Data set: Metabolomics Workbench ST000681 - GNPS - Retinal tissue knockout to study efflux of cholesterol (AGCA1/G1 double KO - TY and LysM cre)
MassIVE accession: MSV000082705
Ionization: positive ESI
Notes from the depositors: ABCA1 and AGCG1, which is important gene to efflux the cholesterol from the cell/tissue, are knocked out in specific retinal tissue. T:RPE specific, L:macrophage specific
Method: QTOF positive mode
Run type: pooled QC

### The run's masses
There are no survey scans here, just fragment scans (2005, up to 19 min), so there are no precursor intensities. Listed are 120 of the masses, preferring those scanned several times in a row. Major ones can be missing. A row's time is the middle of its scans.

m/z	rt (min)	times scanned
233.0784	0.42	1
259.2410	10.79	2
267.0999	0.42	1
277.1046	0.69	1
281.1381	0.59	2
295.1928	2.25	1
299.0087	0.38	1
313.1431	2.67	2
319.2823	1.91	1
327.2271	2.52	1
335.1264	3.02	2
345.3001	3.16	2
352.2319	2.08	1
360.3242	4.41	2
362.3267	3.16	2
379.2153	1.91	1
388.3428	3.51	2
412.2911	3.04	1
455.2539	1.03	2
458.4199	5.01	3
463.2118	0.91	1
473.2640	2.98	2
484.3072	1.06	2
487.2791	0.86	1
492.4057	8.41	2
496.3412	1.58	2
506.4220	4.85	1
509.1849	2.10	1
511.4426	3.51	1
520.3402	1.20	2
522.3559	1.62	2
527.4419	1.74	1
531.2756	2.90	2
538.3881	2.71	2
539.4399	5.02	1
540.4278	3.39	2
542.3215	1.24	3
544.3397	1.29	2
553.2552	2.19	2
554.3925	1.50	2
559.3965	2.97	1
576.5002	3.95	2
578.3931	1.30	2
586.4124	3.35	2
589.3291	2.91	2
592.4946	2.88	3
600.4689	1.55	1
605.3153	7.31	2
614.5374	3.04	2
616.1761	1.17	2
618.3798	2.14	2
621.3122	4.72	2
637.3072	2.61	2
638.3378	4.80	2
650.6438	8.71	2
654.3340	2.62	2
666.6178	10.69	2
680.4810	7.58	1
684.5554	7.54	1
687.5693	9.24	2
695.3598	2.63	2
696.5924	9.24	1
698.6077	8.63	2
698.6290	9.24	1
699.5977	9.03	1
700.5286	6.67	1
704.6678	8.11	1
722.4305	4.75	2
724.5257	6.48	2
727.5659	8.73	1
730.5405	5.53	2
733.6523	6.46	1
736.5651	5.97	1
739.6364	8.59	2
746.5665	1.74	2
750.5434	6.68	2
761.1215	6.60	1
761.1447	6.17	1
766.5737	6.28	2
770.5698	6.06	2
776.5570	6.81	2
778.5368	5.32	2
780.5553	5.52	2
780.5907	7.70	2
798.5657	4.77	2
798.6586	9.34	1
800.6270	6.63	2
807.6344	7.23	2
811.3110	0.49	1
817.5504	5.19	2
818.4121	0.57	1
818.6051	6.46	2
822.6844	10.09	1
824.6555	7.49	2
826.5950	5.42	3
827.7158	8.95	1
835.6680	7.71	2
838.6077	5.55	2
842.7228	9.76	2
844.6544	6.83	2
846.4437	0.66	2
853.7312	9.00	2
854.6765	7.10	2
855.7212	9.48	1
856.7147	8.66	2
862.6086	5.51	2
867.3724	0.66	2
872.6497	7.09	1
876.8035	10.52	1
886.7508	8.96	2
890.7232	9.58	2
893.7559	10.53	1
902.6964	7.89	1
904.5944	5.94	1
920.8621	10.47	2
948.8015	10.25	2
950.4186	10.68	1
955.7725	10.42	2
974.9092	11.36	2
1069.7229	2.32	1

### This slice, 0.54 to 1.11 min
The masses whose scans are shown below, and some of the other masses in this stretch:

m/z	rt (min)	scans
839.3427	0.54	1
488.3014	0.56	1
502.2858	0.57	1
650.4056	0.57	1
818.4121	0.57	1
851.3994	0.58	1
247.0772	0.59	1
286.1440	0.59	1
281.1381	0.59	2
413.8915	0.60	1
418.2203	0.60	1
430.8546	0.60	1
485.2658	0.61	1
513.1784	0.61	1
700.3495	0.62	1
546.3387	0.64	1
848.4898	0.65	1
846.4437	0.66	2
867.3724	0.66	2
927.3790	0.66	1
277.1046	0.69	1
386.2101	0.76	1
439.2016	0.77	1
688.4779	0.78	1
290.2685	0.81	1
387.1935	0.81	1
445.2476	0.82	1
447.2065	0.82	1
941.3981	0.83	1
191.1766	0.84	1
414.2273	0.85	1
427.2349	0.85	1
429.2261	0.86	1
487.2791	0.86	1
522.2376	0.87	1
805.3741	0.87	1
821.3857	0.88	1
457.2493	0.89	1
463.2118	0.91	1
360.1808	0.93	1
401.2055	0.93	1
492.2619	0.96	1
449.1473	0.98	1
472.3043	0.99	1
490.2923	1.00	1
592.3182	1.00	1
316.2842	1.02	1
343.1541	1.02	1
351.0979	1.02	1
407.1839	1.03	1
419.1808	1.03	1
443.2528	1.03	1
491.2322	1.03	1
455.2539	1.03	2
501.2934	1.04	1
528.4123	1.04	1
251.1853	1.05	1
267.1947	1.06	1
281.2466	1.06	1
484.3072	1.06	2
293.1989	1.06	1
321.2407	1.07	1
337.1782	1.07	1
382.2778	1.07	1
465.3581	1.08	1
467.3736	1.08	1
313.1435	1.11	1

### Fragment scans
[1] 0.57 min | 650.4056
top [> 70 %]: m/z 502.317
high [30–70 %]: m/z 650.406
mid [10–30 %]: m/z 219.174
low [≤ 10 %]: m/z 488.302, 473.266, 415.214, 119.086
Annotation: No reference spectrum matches. Formula candidates: C39H56NO7+ 0.25.

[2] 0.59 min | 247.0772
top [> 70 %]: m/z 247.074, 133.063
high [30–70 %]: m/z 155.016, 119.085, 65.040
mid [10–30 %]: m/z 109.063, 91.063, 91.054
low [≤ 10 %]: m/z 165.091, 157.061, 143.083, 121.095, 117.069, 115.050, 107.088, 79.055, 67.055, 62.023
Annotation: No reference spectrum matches. No confident formula. Small ions: 119.085 C9H11+, 91.054 C7H7+, 67.055 C5H7+.

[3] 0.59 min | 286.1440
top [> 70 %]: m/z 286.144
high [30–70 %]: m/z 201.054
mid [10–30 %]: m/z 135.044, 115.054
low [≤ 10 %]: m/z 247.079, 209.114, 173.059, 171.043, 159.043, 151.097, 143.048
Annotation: [M+H]+ of Piperine (C17H19NO3); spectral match. O=C(C=CC=Cc1ccc2c(c1)OCO2)N1CCCCC1

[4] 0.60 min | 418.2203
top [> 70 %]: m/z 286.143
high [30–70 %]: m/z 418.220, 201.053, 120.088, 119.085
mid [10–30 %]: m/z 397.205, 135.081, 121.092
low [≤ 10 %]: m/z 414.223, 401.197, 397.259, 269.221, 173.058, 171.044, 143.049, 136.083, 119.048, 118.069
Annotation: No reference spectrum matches. No confident formula. Small ions: 135.081 C9H11O+, 119.085 C9H11+.

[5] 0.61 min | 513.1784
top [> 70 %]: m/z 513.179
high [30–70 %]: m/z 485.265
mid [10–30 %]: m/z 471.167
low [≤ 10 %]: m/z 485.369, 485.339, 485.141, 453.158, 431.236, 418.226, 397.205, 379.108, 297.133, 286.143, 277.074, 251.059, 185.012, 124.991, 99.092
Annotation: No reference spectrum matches. No confident formula. Mass differences fit C2H2O to 471.167, C2H4O2 to 453.158. Small ions: 99.092 C5H11N2+.

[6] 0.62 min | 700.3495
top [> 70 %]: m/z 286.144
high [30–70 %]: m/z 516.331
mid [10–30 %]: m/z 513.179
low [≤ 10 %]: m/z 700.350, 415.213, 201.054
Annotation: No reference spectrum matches. No confident formula.

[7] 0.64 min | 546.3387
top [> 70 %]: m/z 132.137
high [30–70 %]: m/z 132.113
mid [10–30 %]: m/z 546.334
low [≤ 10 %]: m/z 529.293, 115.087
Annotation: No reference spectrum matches. No confident formula. Small ions: 132.137 C7H18NO+, 132.113 C5H14N3O+, 115.087 C5H11N2O+.

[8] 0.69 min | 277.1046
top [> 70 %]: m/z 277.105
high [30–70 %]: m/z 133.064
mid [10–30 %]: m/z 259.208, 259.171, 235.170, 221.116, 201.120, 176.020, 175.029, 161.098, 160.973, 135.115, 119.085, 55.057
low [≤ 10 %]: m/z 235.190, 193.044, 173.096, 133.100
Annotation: Assigned ions: 173.096 C12H13O+, 133.064 C9H9O+, 119.085 C9H11+. Best ion formula, uncertain: C13H18NaO5+.

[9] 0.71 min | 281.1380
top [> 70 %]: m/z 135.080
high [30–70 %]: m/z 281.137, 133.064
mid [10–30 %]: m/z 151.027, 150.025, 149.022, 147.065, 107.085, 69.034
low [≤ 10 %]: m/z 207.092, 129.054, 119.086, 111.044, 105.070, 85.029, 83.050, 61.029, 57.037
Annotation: Ion formula C15H21O5+; adduct and structure open.

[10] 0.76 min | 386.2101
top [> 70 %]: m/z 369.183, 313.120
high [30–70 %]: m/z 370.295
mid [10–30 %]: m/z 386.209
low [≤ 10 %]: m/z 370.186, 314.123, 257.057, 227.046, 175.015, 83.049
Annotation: Best ion formula, uncertain: C19H33NO5P+.

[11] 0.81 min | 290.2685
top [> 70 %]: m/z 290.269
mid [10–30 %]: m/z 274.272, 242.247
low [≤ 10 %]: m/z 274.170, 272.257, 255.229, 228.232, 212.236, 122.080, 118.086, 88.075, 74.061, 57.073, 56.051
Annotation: Fragments: 272.257 C16H34NO2+, 242.247 C15H32NO+, 212.236 C14H30N+, 118.086 C5H12NO2+, 88.075 C4H10NO+. Ion formula C16H36NO3+; adduct and structure open. Likely class: Organonitrogen compounds.
Candidates for C16H36NO3 [M]+, with the chance of each: 0.20 dodecyl-hydroxy-bis(2-hydroxyethyl)azanium, CCCCCCCCCCCC[N+](O)(CCO)CCO; 0.80 not listed

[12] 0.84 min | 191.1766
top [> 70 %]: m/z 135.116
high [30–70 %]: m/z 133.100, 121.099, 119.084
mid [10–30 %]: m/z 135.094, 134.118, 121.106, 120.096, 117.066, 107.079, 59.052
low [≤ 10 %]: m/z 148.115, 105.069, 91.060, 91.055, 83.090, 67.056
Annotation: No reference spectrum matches. No confident formula. Small ions: 134.118 C6H16NO2+.

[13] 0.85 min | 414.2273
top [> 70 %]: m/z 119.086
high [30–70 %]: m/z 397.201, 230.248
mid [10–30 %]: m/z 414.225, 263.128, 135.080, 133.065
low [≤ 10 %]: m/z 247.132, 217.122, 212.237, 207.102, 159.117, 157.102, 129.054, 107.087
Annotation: Ion C24H32NO5+, likely [M+NH4]+ of C24H28O5; structure open.

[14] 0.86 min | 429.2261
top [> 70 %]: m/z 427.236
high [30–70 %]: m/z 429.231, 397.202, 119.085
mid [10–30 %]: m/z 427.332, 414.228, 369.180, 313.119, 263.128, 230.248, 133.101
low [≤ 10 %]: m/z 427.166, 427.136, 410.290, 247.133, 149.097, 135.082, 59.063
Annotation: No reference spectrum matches. No confident formula. Small ions: 133.101 C10H13+, 119.085 C9H11+.

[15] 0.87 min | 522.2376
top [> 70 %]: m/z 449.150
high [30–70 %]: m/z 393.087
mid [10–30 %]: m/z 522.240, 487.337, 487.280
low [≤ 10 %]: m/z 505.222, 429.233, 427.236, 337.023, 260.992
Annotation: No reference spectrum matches. Formula candidates: C23H40NO10S+ 0.26.

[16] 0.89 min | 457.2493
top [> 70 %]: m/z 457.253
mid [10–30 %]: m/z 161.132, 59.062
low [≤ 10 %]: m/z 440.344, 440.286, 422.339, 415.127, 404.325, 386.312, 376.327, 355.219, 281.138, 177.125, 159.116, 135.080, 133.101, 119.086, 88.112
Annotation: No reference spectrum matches. No confident formula. Small ions: 161.132 C12H17+, 133.101 C10H13+, 119.086 C9H11+, 88.112 C5H14N+.

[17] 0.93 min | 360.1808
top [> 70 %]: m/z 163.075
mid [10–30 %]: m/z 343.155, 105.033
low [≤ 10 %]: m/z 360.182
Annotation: Tentatively Di(propylene glycol) dibenzoate, CC(COCC(C)OC(=O)c1ccccc1)OC(=O)c1ccccc1 or a related isomer (C20H22O5, [M+NH4]+).
Candidates for C20H22O5 [M+NH4]+, with the chance of each: 0.29 Di(propylene glycol) dibenzoate, CC(COCC(C)OC(=O)c1ccccc1)OC(=O)c1ccccc1; 0.10 2-(2-benzoyloxypropoxy)propyl benzoate, CC(COC(=O)c1ccccc1)OCC(C)OC(=O)c1ccccc1; 0.08 2-(1-benzoyloxypropan-2-yloxy)propyl benzoate, CC(COC(=O)c1ccccc1)OC(C)COC(=O)c1ccccc1; 0.07 3-(3-benzoyloxypropoxy)propyl benzoate, O=C(OCCCOCCCOC(=O)c1ccccc1)c1ccccc1; 0.46 not listed

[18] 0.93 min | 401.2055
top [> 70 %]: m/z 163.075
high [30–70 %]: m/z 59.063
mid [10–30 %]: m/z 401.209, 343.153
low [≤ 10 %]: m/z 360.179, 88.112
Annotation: Best ion formula, uncertain: C22H29N2O5+. Another ion of the same compound would help confirm this.

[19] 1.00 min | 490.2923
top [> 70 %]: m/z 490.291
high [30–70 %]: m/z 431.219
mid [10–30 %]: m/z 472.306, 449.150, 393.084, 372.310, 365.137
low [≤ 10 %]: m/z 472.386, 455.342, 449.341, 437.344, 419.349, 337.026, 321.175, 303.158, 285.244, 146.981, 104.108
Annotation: Assigned product ions: 431.219 C19H37NaO7P+, 372.310 C21H42NO4+, 303.158 C11H28O7P+, 146.981 C2H5NaO4P+. Probably LPC 14:0, C22H46NO7P, as [M+Na]+.

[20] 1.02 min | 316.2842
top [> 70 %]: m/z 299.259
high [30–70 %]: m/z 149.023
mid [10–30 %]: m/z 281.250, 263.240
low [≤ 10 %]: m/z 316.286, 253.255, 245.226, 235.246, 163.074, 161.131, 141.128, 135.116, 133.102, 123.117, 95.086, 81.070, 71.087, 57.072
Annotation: Peaks explained: 299.259 C18H35O3+, 245.226 C18H29+, 141.128 C9H17O+. Ion C18H38NO3+, likely [M+NH4]+ of C18H34O3; structure open.
Candidates for C18H34O3 [M+NH4]+, with the chance of each: 0.11 10-Oxooctadecanoic acid, CCCCCCCCC(=O)CCCCCCCCC(=O)O; 0.11 FA 18:1+1O, CCCCCCCCC1OC1CCCCCCCC(=O)O; 0.10 9-Oxooctadecanoic acid, CCCCCCCCCC(=O)CCCCCCCC(=O)O; 0.04 12-Oxooctadecanoic acid, CCCCCCC(=O)CCCCCCCCCCC(=O)O; 0.04 11-Oxooctadecanoic acid, CCCCCCCC(=O)CCCCCCCCCC(=O)O; 0.60 not listed

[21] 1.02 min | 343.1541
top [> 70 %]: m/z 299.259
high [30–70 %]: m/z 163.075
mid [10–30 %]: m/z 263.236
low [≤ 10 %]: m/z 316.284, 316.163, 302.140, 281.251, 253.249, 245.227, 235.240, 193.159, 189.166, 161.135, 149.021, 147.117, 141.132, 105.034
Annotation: Best ion formula, uncertain: C20H23O5+. Much of the strong signal is not assigned to this ion.

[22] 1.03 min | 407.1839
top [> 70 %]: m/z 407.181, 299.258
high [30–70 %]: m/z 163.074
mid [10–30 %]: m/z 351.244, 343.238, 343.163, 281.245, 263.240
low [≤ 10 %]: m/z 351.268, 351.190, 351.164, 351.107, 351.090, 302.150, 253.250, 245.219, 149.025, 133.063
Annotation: Best ion formula, uncertain: C23H28NaO5+. Another ion of the same compound would help confirm this. Much of the strong signal is not assigned to this ion.

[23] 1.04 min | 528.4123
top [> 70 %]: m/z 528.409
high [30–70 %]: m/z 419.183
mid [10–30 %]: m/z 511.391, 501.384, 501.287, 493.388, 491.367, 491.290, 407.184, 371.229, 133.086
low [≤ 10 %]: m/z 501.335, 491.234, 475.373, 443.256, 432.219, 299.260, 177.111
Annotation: Assigned product ions: 371.229 C16H35O9+, 133.086 C6H13O3+. Best ion formula, uncertain: C26H58NO9+.

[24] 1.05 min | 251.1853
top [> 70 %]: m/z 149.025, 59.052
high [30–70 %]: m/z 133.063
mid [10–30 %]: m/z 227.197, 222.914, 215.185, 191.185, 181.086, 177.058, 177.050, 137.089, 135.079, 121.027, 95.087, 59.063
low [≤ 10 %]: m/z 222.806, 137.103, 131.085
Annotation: Best ion formula, uncertain: C12H27O5+. This spectrum alone may not be enough to confirm it. Much of the strong signal is not assigned to this ion.

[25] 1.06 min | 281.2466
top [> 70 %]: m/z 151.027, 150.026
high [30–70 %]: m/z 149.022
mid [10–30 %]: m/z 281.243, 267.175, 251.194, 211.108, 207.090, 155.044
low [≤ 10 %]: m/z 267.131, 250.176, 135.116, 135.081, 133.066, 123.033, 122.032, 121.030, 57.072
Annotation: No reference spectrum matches. No confident formula.

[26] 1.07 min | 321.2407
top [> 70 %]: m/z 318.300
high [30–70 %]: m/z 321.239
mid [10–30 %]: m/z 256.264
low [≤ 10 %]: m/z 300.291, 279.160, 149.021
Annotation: Appears at about the same time as scan 20, and the two masses fit one molecule, C18H34O3, as [M+NH4]+ there and [M+Na]+ here. That would make the ion C18H34NaO3+.

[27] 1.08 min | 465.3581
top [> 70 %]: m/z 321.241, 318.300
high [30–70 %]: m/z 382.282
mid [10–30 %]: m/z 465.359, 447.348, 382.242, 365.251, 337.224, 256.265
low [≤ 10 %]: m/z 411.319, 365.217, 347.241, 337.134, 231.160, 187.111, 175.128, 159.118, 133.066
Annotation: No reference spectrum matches. No confident formula. Mass differences fit H2O to 447.348. Small ions: 159.118 C12H15+.

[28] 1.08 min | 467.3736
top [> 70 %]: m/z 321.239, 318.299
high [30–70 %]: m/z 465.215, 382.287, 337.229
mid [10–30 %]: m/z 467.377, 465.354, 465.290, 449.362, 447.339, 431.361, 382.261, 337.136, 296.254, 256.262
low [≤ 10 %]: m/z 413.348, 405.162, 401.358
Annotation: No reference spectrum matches. No confident formula. Mass differences fit H2O to 449.362.

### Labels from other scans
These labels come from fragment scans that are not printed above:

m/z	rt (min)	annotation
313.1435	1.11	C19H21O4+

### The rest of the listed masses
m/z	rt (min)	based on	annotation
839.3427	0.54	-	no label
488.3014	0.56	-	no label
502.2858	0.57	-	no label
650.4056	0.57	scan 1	no label
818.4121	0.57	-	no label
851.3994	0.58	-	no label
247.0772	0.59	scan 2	no label
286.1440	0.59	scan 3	putatively Piperine, C17H19NO3 [M+H]+
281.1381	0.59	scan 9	C15H21O5+
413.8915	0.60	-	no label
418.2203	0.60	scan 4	no label
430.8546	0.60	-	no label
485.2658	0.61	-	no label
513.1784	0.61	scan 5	no label
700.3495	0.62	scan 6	no label
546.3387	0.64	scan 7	no label
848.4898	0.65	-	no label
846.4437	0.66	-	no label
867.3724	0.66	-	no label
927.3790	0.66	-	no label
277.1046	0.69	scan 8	tentatively C13H18NaO5+
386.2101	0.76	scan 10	tentatively C19H33NO5P+
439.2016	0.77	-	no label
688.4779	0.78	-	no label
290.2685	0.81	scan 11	C16H36NO3+
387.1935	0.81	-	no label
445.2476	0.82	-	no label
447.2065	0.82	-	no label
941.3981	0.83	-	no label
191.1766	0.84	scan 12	no label
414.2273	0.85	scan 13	probably C24H28O5 [M+NH4]+
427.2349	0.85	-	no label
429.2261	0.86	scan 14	no label
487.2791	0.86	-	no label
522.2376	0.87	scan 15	no label
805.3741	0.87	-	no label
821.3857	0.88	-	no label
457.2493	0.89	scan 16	no label
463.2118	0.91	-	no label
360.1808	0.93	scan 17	tentatively Di(propylene glycol) dibenzoate or an isomer, C20H22O5 [M+NH4]+, usually a lab contaminant
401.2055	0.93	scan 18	tentatively C22H29N2O5+
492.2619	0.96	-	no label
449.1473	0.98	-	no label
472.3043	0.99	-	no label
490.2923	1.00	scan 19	likely LPC 14:0, C22H46NO7P [M+Na]+
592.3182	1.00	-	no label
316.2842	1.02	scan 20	probably C18H34O3 [M+NH4]+
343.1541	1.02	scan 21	tentatively C20H23O5+ (the spectrum may be mixed)
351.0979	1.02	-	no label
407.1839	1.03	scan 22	tentatively C23H28NaO5+ (the spectrum may be mixed)
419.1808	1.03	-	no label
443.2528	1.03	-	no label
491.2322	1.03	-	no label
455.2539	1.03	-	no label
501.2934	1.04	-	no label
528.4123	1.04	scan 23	tentatively C26H58NO9+
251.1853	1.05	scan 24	tentatively C12H27O5+ (the spectrum may be mixed)
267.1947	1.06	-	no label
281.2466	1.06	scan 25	no label
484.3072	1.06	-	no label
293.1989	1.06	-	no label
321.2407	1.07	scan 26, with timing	probably [M+Na]+ of the molecule that gives 316.2842 (C18H34O3)
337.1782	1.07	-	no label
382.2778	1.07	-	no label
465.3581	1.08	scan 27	no label
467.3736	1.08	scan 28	no label

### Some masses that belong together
- At 1.02 min, 2 masses probably come from one molecule, C18H34O3: 316.2842 [M+NH4]+ and 321.2407 [M+Na]+.